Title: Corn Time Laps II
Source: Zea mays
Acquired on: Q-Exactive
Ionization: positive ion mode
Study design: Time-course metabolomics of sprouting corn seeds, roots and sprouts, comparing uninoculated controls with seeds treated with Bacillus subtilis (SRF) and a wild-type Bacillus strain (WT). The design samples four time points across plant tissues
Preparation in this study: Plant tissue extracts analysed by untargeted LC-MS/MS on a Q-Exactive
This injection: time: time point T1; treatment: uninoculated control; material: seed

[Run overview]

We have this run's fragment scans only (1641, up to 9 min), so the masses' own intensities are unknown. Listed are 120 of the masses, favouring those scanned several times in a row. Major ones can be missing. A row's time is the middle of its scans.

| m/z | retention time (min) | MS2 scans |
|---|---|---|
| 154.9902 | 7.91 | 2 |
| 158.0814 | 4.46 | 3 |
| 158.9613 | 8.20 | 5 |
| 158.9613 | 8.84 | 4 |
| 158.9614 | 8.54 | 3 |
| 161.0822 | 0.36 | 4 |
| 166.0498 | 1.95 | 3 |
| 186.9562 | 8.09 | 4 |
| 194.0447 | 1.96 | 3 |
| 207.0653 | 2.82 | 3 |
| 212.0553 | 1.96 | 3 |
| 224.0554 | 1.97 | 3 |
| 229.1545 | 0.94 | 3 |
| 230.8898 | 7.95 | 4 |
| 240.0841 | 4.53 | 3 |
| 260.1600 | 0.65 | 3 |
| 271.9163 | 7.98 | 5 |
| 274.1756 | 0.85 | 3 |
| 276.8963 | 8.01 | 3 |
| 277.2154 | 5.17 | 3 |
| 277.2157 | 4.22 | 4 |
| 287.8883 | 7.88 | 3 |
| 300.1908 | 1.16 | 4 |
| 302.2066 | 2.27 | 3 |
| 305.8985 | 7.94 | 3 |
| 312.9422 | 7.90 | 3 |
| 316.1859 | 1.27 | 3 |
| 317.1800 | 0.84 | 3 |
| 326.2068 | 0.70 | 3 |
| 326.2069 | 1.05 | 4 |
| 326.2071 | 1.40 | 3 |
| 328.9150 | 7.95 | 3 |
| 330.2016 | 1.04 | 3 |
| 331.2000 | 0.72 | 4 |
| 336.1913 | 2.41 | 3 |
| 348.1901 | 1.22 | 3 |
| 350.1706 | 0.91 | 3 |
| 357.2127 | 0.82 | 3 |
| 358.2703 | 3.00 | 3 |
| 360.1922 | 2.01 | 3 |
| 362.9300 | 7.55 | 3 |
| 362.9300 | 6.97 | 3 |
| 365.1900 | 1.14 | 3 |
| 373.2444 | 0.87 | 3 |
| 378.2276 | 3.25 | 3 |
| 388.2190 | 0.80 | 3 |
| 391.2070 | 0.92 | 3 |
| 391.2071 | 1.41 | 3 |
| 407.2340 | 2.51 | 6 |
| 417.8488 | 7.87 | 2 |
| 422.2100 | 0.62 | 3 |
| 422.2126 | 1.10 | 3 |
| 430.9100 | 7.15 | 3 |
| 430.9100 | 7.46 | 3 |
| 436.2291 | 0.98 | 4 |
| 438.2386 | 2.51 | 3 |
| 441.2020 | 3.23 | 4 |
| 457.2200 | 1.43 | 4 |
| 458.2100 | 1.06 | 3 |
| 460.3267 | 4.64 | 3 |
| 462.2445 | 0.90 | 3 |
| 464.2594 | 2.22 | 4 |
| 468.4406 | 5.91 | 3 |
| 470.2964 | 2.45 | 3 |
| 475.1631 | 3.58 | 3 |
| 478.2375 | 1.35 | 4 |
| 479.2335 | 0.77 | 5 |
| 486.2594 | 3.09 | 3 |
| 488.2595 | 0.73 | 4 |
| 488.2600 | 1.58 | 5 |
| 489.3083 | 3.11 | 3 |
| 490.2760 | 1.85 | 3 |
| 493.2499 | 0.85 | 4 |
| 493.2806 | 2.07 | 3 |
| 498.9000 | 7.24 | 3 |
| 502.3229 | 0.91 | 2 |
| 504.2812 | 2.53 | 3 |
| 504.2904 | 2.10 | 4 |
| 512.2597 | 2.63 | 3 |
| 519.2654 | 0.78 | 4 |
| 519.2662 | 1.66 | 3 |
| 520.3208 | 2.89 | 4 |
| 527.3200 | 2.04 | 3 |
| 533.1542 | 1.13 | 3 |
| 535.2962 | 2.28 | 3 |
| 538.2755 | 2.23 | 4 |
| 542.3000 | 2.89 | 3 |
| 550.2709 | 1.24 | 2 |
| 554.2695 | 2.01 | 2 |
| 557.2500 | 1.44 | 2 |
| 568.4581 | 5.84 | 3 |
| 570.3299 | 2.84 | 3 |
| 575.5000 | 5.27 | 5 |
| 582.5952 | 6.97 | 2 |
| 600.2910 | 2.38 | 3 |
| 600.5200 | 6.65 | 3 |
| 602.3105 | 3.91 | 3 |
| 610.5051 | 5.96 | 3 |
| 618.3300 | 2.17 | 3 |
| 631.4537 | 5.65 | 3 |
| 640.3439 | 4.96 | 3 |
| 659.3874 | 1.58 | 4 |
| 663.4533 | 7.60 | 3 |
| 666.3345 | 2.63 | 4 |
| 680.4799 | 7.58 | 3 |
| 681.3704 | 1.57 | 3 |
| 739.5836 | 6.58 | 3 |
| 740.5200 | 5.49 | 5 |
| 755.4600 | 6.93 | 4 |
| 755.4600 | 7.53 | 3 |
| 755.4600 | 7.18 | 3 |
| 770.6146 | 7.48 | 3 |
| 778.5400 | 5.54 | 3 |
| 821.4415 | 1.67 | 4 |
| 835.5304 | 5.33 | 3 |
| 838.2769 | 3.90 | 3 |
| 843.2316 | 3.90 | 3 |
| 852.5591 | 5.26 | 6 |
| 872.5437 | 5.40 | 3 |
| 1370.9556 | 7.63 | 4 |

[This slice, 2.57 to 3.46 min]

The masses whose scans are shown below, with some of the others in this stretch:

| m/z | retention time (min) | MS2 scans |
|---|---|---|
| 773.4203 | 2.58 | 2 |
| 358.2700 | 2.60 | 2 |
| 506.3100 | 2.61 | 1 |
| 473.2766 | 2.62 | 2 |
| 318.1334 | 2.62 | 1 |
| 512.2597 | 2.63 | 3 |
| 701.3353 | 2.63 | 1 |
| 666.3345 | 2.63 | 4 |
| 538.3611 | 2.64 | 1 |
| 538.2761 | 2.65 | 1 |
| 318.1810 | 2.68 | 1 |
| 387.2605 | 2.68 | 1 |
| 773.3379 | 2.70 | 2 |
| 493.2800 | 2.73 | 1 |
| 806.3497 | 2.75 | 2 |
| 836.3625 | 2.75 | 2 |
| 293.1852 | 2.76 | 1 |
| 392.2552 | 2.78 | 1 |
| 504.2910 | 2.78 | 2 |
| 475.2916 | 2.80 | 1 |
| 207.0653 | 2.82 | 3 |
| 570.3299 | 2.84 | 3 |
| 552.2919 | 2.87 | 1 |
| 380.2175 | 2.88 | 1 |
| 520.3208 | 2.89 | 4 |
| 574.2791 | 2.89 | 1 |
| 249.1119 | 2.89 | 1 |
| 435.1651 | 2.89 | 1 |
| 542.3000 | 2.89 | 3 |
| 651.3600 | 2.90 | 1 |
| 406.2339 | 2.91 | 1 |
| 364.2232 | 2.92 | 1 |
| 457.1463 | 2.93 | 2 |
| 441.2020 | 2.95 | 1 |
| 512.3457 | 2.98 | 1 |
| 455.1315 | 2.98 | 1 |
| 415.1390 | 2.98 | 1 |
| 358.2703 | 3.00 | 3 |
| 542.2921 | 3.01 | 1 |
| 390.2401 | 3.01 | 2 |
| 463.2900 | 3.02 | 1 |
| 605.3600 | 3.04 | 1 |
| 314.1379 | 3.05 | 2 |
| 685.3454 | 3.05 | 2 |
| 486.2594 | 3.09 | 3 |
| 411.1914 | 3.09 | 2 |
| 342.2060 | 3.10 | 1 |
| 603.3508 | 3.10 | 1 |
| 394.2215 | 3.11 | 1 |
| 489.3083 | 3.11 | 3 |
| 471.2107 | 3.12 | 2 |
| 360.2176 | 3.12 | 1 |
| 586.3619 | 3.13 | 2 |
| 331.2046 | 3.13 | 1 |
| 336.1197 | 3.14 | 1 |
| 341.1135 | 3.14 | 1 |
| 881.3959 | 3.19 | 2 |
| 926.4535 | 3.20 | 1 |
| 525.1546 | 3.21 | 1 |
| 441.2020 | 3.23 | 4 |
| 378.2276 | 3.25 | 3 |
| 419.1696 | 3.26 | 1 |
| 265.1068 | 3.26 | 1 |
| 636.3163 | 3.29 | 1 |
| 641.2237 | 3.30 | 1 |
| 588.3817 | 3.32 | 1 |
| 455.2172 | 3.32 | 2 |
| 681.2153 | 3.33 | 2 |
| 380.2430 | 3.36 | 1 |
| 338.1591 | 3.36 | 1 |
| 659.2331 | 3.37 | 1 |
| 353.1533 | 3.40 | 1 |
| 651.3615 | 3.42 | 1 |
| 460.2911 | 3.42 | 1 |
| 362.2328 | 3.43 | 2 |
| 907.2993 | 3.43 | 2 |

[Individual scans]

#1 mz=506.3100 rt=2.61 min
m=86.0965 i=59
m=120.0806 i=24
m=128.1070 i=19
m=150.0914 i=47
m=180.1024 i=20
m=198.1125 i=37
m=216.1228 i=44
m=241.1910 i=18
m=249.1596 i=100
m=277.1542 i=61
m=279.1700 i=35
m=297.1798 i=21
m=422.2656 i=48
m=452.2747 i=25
Small ions: 120.0806 C8H10N+, 86.0965 C5H12N+. Possible markers: 120.0806 (phenylalanine immonium), 86.0965 (leucine or isoleucine immonium). No confident formula. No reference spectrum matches.

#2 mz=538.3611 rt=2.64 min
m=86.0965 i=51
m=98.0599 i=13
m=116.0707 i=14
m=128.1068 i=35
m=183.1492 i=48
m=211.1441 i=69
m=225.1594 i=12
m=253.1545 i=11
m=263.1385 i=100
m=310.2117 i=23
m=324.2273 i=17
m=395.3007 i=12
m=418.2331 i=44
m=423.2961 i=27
Small ions: 116.0707 C5H10NO2+, 86.0965 C5H12N+. Possible markers: 86.0965 (leucine or isoleucine immonium). No confident formula. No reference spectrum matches.

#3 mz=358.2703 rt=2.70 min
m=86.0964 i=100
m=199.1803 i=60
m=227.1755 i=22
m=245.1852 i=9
Ion C18H36N3O4+, likely [M+H]+ of C18H35N3O4; structure open. Estimated probability 0.99.
Structure candidates for C18H35N3O4 [M+H]+, most likely first:
Leu-leu-leu, CC(C)CC(N)C(=O)NC(CC(C)C)C(=O)NC(CC(C)C)C(=O)O: 0.15
Ile-Ile-Ile, CCC(C)C(N)C(=O)NC(C(=O)NC(C(=O)O)C(C)CC)C(C)CC: 0.04
other: 0.81
Peak formulas, by exact mass:
245.1852 C12H25N2O3+ (C6H11NO lost)
227.1755 C12H23N2O2+ (C6H13NO2 lost)
199.1803 C11H23N2O+ (C7H13NO3 lost)
86.0964 C5H12N+

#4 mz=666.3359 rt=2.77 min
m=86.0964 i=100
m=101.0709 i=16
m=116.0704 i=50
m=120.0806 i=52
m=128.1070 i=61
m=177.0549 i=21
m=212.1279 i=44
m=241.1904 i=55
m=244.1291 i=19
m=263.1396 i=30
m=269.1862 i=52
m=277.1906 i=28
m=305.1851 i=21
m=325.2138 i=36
Tentative composition C31H48N5O11+. A better scan would help confirm this. Estimated probability 0.73.
Peak formulas, by exact mass:
325.2138 C17H29N2O4+
305.1851 C17H25N2O3+
277.1906 C16H25N2O2+
269.1862 C14H25N2O3+
263.1396 C14H19N2O3+
244.1291 C10H18N3O4+
241.1904 C13H25N2O2+
212.1279 C11H18NO3+
177.0549 C10H9O3+
128.1070 C7H14NO+
120.0806 C8H10N+
116.0704 C5H10NO2+
101.0709 C4H9N2O+
86.0964 C5H12N+

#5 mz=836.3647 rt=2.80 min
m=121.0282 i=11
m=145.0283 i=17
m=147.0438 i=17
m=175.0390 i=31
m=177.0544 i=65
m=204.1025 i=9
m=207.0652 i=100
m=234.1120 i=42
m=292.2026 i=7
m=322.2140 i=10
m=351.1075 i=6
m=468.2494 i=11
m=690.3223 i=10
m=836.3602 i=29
Tentative composition C43H54N3O14+. A better scan would help confirm this. Estimated probability 0.73.
Peak formulas, by exact mass:
836.3602 C43H54N3O14+ (precursor)
690.3223 C34H48N3O12+ (C9H6O2 lost)
468.2494 C26H34N3O5+
351.1075 C17H19O8+
292.2026 C16H26N3O2+
234.1120 C13H16NO3+
207.0652 C11H11O4+
204.1025 C12H14NO2+
177.0544 C10H9O3+
175.0390 C10H7O3+
147.0438 C9H7O2+
145.0283 C9H5O2+
121.0282 C7H5O2+

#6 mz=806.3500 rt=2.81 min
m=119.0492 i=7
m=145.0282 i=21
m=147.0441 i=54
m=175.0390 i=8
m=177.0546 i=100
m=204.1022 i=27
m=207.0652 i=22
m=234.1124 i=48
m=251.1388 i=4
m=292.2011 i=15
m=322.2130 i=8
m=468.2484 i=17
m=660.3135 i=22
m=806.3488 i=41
Ion C42H52N3O13+, likely [M+H]+ of C42H51N3O13; structure open. A better scan would help confirm this. Estimated probability 0.81.
Peak formulas, by exact mass:
806.3488 C42H52N3O13+ (precursor)
468.2484 C26H34N3O5+
322.2130 C17H28N3O3+
292.2011 C16H26N3O2+
251.1388 C13H19N2O3+
234.1124 C13H16NO3+
207.0652 C11H11O4+
204.1022 C12H14NO2+
177.0546 C10H9O3+
175.0390 C10H7O3+
147.0441 C9H7O2+
145.0282 C9H5O2+
119.0492 C8H7O+

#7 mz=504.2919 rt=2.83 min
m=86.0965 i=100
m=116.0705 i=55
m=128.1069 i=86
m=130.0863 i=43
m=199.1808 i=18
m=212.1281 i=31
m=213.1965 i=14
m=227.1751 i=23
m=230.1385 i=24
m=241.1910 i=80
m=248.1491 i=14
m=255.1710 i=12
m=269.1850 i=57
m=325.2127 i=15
Ion C23H42N3O9+, likely [M+H]+ of C23H41N3O9; structure open. Estimated probability 0.77.
Peak formulas, by exact mass:
325.2127 C17H29N2O4+ (C6H13NO5 lost)
269.1850 C14H25N2O3+
255.1710 C13H23N2O3+
248.1491 C11H22NO5+
241.1910 C13H25N2O2+
230.1385 C11H20NO4+
227.1751 C12H23N2O2+
213.1965 C12H25N2O+
212.1281 C11H18NO3+
199.1808 C11H23N2O+
130.0863 C6H12NO2+
128.1069 C7H14NO+
116.0705 C5H10NO2+
86.0965 C5H12N+

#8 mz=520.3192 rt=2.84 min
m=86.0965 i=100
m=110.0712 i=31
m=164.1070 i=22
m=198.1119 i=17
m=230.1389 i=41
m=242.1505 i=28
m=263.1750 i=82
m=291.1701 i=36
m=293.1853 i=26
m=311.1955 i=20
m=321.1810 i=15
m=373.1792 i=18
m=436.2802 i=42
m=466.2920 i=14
Tentative composition C24H46N3O9+. Another ion of the same compound would help confirm this. Estimated probability 0.68.
Peak formulas, by exact mass:
466.2920 C24H40N3O6+ (3 H2O lost)
436.2802 C23H38N3O5+
311.1955 C16H27N2O4+
263.1750 C15H23N2O2+
242.1505 C11H20N3O3+
230.1389 C11H20NO4+
198.1119 C10H16NO3+
164.1070 C10H14NO+
110.0712 C5H8N3+
86.0965 C5H12N+

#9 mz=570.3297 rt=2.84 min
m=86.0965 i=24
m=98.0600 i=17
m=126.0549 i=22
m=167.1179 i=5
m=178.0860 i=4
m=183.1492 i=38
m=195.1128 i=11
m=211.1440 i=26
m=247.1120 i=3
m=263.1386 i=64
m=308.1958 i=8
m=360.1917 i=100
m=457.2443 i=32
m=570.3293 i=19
Ion C30H44N5O6+, likely [M+H]+ of C30H43N5O6; structure open. Estimated probability 0.89.
Peak formulas, by exact mass:
570.3293 C30H44N5O6+ (precursor)
457.2443 C24H33N4O5+ (C6H11NO lost)
360.1917 C19H26N3O4+
308.1958 C16H26N3O3+
263.1386 C14H19N2O3+
211.1440 C11H19N2O2+
195.1128 C10H15N2O2+
183.1492 C10H19N2O+
167.1179 C9H15N2O+
126.0549 C6H8NO2+
98.0600 C5H8NO+
86.0965 C5H12N+

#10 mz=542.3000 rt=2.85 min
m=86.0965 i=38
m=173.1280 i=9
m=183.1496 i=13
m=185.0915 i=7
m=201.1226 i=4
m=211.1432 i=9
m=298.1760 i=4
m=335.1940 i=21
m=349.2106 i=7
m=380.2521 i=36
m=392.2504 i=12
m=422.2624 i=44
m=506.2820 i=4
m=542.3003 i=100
Small ions: 86.0965 C5H12N+. Possible markers: 86.0965 (leucine or isoleucine immonium). No confident formula. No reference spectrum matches.

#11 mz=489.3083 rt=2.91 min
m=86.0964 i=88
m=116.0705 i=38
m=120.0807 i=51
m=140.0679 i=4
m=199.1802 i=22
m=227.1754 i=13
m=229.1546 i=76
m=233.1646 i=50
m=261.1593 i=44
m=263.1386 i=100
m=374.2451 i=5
Ion C26H41N4O5+, likely [M+H]+ of C26H40N4O5; structure open. Estimated probability 0.95.
Structure candidates for C26H40N4O5 [M+H]+, most likely first:
CCC(C)C(N)C(=O)NC(Cc1ccccc1)C(=O)NC(C(=O)N1CCCC1C(=O)O)C(C)CC (in silico): 0.09
CCC(C)C(N)C(=O)NC(Cc1ccccc1)C(=O)NC(CC(C)C)C(=O)N1CCCC1C(=O)O (in silico): 0.03
CCC(C)C(NC(=O)C(Cc1ccccc1)NC(=O)C(N)CC(C)C)C(=O)N1CCCC1C(=O)O (in silico): 0.03
other: 0.85
Peak formulas, by exact mass:
263.1386 C14H19N2O3+
261.1593 C15H21N2O2+
233.1646 C14H21N2O+
229.1546 C11H21N2O3+
227.1754 C12H23N2O2+
199.1802 C11H23N2O+
120.0807 C8H10N+
116.0705 C5H10NO2+
86.0964 C5H12N+

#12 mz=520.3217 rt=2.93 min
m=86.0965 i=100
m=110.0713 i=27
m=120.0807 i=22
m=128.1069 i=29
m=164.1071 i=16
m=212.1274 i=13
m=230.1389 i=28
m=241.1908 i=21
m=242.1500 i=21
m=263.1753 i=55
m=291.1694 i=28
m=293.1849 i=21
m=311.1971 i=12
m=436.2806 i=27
Composition C24H46N3O9+; not identified further. Another ion of the same compound would help confirm this. Estimated probability 0.93.
Peak formulas, by exact mass:
436.2806 C23H38N3O5+
311.1971 C16H27N2O4+
263.1753 C15H23N2O2+
242.1500 C11H20N3O3+
241.1908 C13H25N2O2+
230.1389 C11H20NO4+
212.1274 C11H18NO3+
164.1071 C10H14NO+
128.1069 C7H14NO+
120.0807 C8H10N+
110.0713 C5H8N3+
86.0965 C5H12N+

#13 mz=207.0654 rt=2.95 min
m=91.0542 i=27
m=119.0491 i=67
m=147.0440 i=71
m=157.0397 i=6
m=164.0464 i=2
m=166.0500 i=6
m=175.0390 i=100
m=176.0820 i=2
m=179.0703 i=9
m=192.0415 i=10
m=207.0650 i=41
Neutral formula C11H12O5 ([M+H-H2O]+); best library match Sinapic acid, SMILES COc1cc(C=CC(=O)O)cc(OC)c1O.
Peak formulas, by exact mass:
207.0650 C11H11O4+ (precursor)
179.0703 C10H11O3+ (CO lost)
175.0390 C10H7O3+ (CH4O lost)
147.0440 C9H7O2+ coumaroyl acylium
119.0491 C8H7O+ (C3H4O3 lost)
91.0542 C7H7+ benzyl/tropylium

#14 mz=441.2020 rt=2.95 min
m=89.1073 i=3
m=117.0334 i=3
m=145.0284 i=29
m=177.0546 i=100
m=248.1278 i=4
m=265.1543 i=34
Diferuloyl putrescine, C24H28N2O6, [M+H]+, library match (level 2). SMILES c1(O)ccc(C=CC(=O)NCCCCNC(=O)C=Cc2ccc(O)c(OC)c2)cc1OC.
Peak formulas, by exact mass:
265.1543 C14H21N2O3+ (*NCCCCNC(=O)C=Cc1ccc(O)c(OC)c1)
248.1278 C14H18NO3+ (*CCCCNC(=O)C=Cc1ccc(O)c(OC)c1)
177.0546 C10H9O3+ feruloyl acylium
145.0284 C9H5O2+
117.0334 C8H5O+

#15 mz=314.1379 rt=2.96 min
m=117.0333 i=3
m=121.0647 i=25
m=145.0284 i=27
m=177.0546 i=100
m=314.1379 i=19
Neutral formula C18H19NO4 ([M+H]+); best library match feruloyltyramine, SMILES COc1cc(C=CC(=O)NCCc2ccc(O)cc2)ccc1O.
Peak formulas, by exact mass:
314.1379 C18H20NO4+ (precursor)
177.0546 C10H9O3+ feruloyl acylium
145.0284 C9H5O2+ (C9H15NO2 lost)
121.0647 C8H9O+ (*CCc1ccc(O)cc1)
117.0333 C8H5O+ (C10H15NO3 lost)

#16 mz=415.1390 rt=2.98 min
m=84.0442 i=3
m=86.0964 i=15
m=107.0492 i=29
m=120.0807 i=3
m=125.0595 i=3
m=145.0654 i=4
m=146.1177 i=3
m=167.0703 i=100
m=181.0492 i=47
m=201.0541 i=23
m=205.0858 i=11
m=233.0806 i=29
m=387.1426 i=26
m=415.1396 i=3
Mass differences fit CO to 387.1426. Small ions: 86.0964 C5H12N+. Formula candidates: C23H19N4O4+, score 0.16. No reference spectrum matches.

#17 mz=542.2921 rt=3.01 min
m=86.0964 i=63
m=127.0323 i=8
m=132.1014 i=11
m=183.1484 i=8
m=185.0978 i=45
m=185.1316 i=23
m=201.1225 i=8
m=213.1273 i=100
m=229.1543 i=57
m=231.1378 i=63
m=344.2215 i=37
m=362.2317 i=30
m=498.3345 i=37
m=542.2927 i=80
Small ions: 86.0964 C5H12N+. Possible markers: 86.0964 (leucine or isoleucine immonium). No confident formula. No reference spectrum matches.

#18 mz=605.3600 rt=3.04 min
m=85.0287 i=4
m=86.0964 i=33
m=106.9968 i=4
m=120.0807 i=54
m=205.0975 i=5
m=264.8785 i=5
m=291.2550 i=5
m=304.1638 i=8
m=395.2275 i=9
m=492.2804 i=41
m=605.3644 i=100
Small ions: 120.0807 C8H10N+, 86.0964 C5H12N+, 85.0287 C4H5O2+. Possible markers: 120.0807 (phenylalanine immonium), 86.0964 (leucine or isoleucine immonium). No confident formula. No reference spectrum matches.

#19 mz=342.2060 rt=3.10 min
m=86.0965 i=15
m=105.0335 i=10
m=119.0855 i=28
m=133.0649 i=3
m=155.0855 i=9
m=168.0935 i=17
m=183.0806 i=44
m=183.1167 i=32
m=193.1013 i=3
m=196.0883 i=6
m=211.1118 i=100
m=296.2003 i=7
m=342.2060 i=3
Tentative composition C21H28NO3+. Estimated probability 0.67.
Peak formulas, by exact mass:
342.2060 C21H28NO3+ (precursor)
296.2003 C20H26NO+ (CH2O2 lost)
211.1118 C15H15O+ (C6H13NO2 lost)
183.1167 C14H15+ (C7H13NO3 lost)
183.0806 C13H11O+ (C8H17NO2 lost)
168.0935 C13H12+•
155.0855 C12H11+ (C9H17NO3 lost)
119.0855 C9H11+
105.0335 C7H5O+
86.0965 C5H12N+

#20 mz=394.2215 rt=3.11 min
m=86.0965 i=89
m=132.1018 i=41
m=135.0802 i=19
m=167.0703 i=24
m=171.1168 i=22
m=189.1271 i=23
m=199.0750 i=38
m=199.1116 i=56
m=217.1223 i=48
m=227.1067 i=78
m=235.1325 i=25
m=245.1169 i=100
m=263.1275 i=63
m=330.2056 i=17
Ion C21H32NO6+, likely [M+H]+ of C21H31NO6; structure open. Estimated probability 0.85.
Peak formulas, by exact mass:
330.2056 C20H28NO3+ (CH2O2 + H2O lost)
263.1275 C15H19O4+ (C6H13NO2 lost)
245.1169 C15H17O3+ (C6H15NO3 lost)
235.1325 C14H19O3+ (C7H13NO3 lost)
217.1223 C14H17O2+ (C7H15NO4 lost)
199.1116 C14H15O+ (C7H17NO5 lost)
199.0750 C13H11O2+
189.1271 C13H17O+
171.1168 C13H15+
167.0703 C9H11O3+
135.0802 C9H11O+
132.1018 C6H14NO2+
86.0965 C5H12N+

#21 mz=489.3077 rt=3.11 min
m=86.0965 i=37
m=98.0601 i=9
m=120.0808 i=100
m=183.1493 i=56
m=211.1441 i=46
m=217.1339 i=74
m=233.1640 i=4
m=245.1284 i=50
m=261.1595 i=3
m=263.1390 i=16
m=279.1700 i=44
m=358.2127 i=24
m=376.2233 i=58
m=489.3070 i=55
Ion C26H41N4O5+, likely [M+H]+ of C26H40N4O5; structure open. Estimated probability 0.99.
Peak formulas, by exact mass:
489.3070 C26H41N4O5+ (precursor)
376.2233 C20H30N3O4+ (C6H11NO lost)
358.2127 C20H28N3O3+ (C6H13NO2 lost)
279.1700 C15H23N2O3+
263.1390 C14H19N2O3+
245.1284 C14H17N2O2+
217.1339 C13H17N2O+
211.1441 C11H19N2O2+
183.1493 C10H19N2O+
120.0808 C8H10N+
98.0601 C5H8NO+
86.0965 C5H12N+

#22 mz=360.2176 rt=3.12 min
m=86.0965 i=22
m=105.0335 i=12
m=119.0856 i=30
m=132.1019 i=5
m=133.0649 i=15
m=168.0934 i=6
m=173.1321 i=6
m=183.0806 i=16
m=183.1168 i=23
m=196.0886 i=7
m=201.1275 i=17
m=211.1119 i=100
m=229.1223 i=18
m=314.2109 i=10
Tentative composition C21H30NO4+. Estimated probability 0.81.
Peak formulas, by exact mass:
314.2109 C20H28NO2+ (CH2O2 lost)
229.1223 C15H17O2+ (C6H13NO2 lost)
211.1119 C15H15O+ (C6H15NO3 lost)
201.1275 C14H17O+ (C7H13NO3 lost)
183.1168 C14H15+ (C7H15NO4 lost)
183.0806 C13H11O+ (C8H19NO3 lost)
173.1321 C13H17+ (C8H13NO4 lost)
133.0649 C9H9O+
132.1019 C6H14NO2+
119.0856 C9H11+
105.0335 C7H5O+
86.0965 C5H12N+

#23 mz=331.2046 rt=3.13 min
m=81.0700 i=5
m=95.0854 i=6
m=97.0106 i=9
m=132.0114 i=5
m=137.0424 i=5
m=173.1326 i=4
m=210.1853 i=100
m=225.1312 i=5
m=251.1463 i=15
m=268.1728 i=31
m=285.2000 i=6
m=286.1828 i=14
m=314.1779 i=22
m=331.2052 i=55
Composition C16H31N2O3S+; not identified further. Estimated probability 0.96.
Peak formulas, by exact mass:
331.2052 C16H31N2O3S+ (precursor)
314.1779 C16H28NO3S+ (NH3 lost)
286.1828 C15H28NO2S+ (CH3NO lost)
285.2000 C15H29N2OS+ (CH2O2 lost)
268.1728 C15H26NOS+ (CH5NO2 lost)
251.1463 C15H23OS+
225.1312 C13H21OS+ (C3H10N2O2 lost)
210.1853 C13H24NO+ (C3H7NO2S lost)
173.1326 C13H17+
137.0424 C8H9S+
132.0114 C4H6NO2S+ (C12H25NO lost)
97.0106 C5H5S+
95.0854 C7H11+
81.0700 C6H9+

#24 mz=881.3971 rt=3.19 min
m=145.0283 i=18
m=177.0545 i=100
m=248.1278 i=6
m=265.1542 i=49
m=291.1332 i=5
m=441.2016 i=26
Composition C48H57N4O12+; not identified further. Estimated probability 0.97.
Peak formulas, by exact mass:
441.2016 C24H29N2O6+
291.1332 C15H19N2O4+
265.1542 C14H21N2O3+
248.1278 C14H18NO3+
177.0545 C10H9O3+
145.0283 C9H5O2+

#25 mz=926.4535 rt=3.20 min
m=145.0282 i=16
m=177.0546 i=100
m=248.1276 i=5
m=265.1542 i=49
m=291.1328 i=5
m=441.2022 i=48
Ion C50H64N5O12+, likely [2M+NH4]+ of C25H30N2O6; structure open. Estimated probability 0.93. Likely class: Cinnamic acids and derivatives. Another ion of the same compound would help confirm this.
Peak formulas, by exact mass:
441.2022 C24H29N2O6+
291.1328 C15H19N2O4+
265.1542 C14H21N2O3+
248.1276 C14H18NO3+
177.0546 C10H9O3+
145.0282 C9H5O2+

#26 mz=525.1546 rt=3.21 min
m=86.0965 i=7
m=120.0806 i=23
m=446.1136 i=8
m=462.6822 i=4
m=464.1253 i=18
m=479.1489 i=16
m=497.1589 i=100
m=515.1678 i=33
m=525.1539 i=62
Mass differences fit CO to 497.1589, CH2O2 to 479.1489. Small ions: 120.0806 C8H10N+, 86.0965 C5H12N+. Possible markers: 120.0806 (phenylalanine immonium). No confident formula. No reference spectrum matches.

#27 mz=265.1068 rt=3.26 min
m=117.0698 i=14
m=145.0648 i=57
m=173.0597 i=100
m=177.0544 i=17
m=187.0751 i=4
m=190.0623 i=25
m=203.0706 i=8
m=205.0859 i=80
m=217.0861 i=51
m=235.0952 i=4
Composition C14H17O5+; not identified further. Estimated probability 1.00.
Peak formulas, by exact mass:
217.0861 C13H13O3+ (CH4O2 lost)
205.0859 C12H13O3+ (C2H4O2 lost)
203.0706 C12H11O3+ (C2H6O2 lost)
190.0623 C11H10O3+•
187.0751 C12H11O2+ (C2H6O3 lost)
177.0544 C10H9O3+ (C4H8O2 lost)
173.0597 C11H9O2+ (C3H8O3 lost)
145.0648 C10H9O+ (C4H8O4 lost)
117.0698 C9H9+ (C5H8O5 lost)

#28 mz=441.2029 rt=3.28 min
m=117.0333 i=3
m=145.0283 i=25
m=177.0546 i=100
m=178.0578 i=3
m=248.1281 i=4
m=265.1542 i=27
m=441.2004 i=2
Putatively Diferuloyl putrescine (C24H28N2O6, [M+H]+): O=C(C=Cc1ccc(O)c(OC)c1)NCCCCNC(=O)C=Cc1ccc(O)c(OC)c1.
Peak formulas, by exact mass:
441.2004 C24H29N2O6+ (precursor)
265.1542 C14H21N2O3+ (*NCCCCNC(=O)C=Cc1ccc(O)c(OC)c1)
248.1281 C14H18NO3+ (*CCCCNC(=O)C=Cc1ccc(O)c(OC)c1)
177.0546 C10H9O3+ feruloyl acylium
145.0283 C9H5O2+
117.0333 C8H5O+

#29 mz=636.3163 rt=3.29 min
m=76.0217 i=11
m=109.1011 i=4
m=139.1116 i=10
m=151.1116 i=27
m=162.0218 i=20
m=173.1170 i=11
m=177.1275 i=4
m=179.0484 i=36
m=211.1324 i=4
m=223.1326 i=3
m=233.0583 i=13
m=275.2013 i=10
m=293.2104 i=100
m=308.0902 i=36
Composition C28H50N3O11S+; not identified further. Estimated probability 0.95.
Peak formulas, by exact mass:
293.2104 C18H29O3+
275.2013 C18H27O2+
173.1170 C9H17O3+
162.0218 C5H8NO3S+
151.1116 C10H15O+
139.1116 C9H15O+
76.0217 C2H6NS+

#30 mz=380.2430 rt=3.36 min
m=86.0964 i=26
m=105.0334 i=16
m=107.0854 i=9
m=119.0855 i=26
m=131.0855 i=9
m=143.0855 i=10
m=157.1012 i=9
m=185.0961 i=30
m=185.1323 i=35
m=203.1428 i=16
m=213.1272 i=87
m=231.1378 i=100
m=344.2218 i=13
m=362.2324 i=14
Ion C21H34NO5+, likely [M+H]+ of C21H33NO5; structure open. Estimated probability 0.95.
Peak formulas, by exact mass:
362.2324 C21H32NO4+ (H2O lost)
344.2218 C21H30NO3+ (2 H2O lost)
231.1378 C15H19O2+ (C6H15NO3 lost)
203.1428 C14H19O+ (C7H15NO4 lost)
185.1323 C14H17+ (C7H17NO5 lost)
185.0961 C13H13O+
157.1012 C12H13+
143.0855 C11H11+
131.0855 C10H11+
119.0855 C9H11+
107.0854 C8H11+
105.0334 C7H5O+
86.0964 C5H12N+

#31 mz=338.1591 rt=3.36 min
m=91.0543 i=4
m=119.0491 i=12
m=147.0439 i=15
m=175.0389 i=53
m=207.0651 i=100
Composition C17H24NO6+; not identified further. Estimated probability 1.00. Likely class: Carboxylic acids and derivatives.
Peak formulas, by exact mass:
207.0651 C11H11O4+ (C6H13NO2 lost)
175.0389 C10H7O3+ (C7H17NO3 lost)
147.0439 C9H7O2+ (C8H17NO4 lost)
119.0491 C8H7O+

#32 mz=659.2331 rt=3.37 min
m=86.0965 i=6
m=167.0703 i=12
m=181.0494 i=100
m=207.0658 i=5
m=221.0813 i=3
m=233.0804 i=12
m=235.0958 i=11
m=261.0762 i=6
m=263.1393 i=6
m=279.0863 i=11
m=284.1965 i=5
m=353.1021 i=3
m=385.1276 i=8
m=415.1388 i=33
Ion C33H39O14+, likely [M+H]+ of C33H38O14; structure open. Estimated probability 0.95. Likely class: Furanoid lignans.
Peak formulas, by exact mass:
415.1388 C22H23O8+
385.1276 C21H21O7+
279.0863 C14H15O6+
261.0762 C14H13O5+
235.0958 C13H15O4+
233.0804 C13H13O4+
207.0658 C11H11O4+
181.0494 C9H9O4+
167.0703 C9H11O3+

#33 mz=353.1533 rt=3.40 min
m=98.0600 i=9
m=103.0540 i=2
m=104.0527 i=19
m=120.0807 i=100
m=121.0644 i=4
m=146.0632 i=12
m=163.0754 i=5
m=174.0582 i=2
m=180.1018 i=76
Ion C17H25N2O4S+, likely [M+H]+ of C17H24N2O4S; structure open. Estimated probability 0.96. Likely class: Carboxylic acids and derivatives.
Structure candidates for C17H24N2O4S [M+H]+, most likely first:
COC(=O)C(Cc1ccccc1)NC(=O)C(CCSC)NC(C)=O (in silico): 0.23
other: 0.77
Peak formulas, by exact mass:
180.1018 C10H14NO2+ (C7H11NO2S lost)
163.0754 C10H11O2+ (C7H14N2O2S lost)
146.0632 C6H12NOS+
120.0807 C8H10N+
104.0527 C4H10NS+
98.0600 C5H8NO+

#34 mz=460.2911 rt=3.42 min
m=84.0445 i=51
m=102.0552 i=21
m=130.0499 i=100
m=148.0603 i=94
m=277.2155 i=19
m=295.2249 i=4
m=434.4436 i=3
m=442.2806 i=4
Ion C23H42NO8+, likely [M+H]+ of C23H41NO8; structure open. Estimated probability 0.93.
Peak formulas, by exact mass:
442.2806 C23H40NO7+ (H2O lost)
277.2155 C18H29O2+ (C5H13NO6 lost)
148.0603 C5H10NO4+
130.0499 C5H8NO3+
102.0552 C4H8NO2+
84.0445 C4H6NO+

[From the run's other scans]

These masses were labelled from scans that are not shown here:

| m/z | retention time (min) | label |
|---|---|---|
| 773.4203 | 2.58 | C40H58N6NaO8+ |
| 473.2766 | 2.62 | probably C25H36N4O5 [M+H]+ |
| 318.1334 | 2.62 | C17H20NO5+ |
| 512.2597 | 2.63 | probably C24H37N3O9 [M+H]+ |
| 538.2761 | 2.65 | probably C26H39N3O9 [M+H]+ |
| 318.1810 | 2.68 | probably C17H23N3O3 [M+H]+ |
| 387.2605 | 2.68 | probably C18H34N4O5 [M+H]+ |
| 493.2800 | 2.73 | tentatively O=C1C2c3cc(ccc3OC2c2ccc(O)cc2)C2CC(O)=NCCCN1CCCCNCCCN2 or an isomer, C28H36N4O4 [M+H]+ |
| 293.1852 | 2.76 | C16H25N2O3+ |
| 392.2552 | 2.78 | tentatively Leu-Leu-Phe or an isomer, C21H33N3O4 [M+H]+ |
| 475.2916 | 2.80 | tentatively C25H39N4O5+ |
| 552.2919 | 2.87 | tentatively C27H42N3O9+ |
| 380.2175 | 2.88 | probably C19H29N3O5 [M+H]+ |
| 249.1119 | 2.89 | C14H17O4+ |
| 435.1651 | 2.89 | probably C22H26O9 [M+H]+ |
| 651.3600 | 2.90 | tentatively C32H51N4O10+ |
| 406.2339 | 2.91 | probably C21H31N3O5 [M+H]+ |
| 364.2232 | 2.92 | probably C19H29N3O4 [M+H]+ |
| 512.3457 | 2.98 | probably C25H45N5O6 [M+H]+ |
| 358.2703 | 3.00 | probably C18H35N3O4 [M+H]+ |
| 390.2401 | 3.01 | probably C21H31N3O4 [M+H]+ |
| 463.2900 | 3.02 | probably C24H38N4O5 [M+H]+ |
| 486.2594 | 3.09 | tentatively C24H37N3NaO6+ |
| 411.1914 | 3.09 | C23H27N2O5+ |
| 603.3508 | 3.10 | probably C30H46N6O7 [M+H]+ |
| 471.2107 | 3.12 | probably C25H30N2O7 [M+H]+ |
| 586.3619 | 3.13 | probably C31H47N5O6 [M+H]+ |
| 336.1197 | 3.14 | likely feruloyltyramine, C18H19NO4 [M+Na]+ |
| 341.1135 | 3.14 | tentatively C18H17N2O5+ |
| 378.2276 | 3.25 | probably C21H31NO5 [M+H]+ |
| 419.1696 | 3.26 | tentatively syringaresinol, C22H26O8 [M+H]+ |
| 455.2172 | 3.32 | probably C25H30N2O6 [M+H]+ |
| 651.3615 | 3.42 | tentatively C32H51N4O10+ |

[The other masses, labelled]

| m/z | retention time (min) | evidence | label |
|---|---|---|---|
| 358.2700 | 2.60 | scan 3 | probably C18H35N3O4 [M+H]+ |
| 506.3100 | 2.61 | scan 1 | unknown |
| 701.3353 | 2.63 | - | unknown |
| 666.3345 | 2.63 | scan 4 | tentatively C31H48N5O11+ |
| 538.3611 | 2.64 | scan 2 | unknown |
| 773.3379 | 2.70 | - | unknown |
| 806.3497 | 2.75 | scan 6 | probably C42H51N3O13 [M+H]+ |
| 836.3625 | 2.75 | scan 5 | tentatively C43H54N3O14+ |
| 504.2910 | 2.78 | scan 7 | probably C23H41N3O9 [M+H]+ |
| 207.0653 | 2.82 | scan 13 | putatively Sinapic acid, C11H12O5 [M+H-H2O]+ |
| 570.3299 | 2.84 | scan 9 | probably C30H43N5O6 [M+H]+ |
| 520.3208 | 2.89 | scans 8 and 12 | tentatively C24H46N3O9+ |
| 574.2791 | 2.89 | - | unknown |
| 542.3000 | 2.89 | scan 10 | unknown |
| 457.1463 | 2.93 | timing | probably [M+Na]+ of the molecule that gives 435.1651 (C22H26O9) |
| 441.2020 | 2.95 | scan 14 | putatively Diferuloyl putrescine, C24H28N2O6 [M+H]+ |
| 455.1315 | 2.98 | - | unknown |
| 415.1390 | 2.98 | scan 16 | unknown |
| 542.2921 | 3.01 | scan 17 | unknown |
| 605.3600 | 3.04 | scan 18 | unknown |
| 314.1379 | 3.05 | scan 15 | putatively feruloyltyramine, C18H19NO4 [M+H]+ |
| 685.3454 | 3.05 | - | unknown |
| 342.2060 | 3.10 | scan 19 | tentatively C21H28NO3+ |
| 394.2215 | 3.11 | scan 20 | probably C21H31NO6 [M+H]+ |
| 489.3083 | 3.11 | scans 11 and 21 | probably C26H40N4O5 [M+H]+ |
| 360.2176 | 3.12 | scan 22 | tentatively C21H30NO4+ |
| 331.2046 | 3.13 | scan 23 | C16H31N2O3S+ |
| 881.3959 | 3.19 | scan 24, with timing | probably [2M+H]+ of the molecule that gives 441.2020 (putatively Diferuloyl putrescine) |
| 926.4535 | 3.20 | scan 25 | probably C25H30N2O6 [2M+NH4]+ |
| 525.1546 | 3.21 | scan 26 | unknown |
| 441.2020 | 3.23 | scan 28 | putatively Diferuloyl putrescine, C24H28N2O6 [M+H]+ |
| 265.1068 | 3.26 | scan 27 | C14H17O5+ |
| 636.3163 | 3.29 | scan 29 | C28H50N3O11S+ |
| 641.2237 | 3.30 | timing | probably [M+H-H2O]+ of the molecule that gives 659.2331 (C33H38O14) |
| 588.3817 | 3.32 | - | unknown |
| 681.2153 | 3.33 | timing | probably [M+Na]+ of the molecule that gives 659.2331 (C33H38O14) |
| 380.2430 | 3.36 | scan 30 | probably C21H33NO5 [M+H]+ |
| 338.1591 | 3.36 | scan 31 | C17H24NO6+ |
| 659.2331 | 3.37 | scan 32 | probably C33H38O14 [M+H]+ |
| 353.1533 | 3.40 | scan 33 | probably C17H24N2O4S [M+H]+ |
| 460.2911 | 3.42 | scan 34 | probably C23H41NO8 [M+H]+ |
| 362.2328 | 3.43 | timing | probably [M+H-H2O]+ of the molecule that gives 380.2430 (C21H33NO5) |
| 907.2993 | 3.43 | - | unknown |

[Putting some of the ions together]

- At 2.89 min, 2 masses probably come from one molecule, C22H26O9: 435.1651 [M+H]+ and 457.1463 [M+Na]+.
- At 3.23 min, 2 masses probably come from one molecule, putatively Diferuloyl putrescine (C24H28N2O6): 441.2020 [M+H]+ and 881.3959 [2M+H]+.
- At 3.36 min, 2 masses probably come from one molecule, C21H33NO5: 380.2430 [M+H]+ and 362.2328 [M+H-H2O]+.
- At 3.37 min, 3 masses probably come from one molecule, C33H38O14: 659.2331 [M+H]+, 681.2153 [M+Na]+ and 641.2237 [M+H-H2O]+.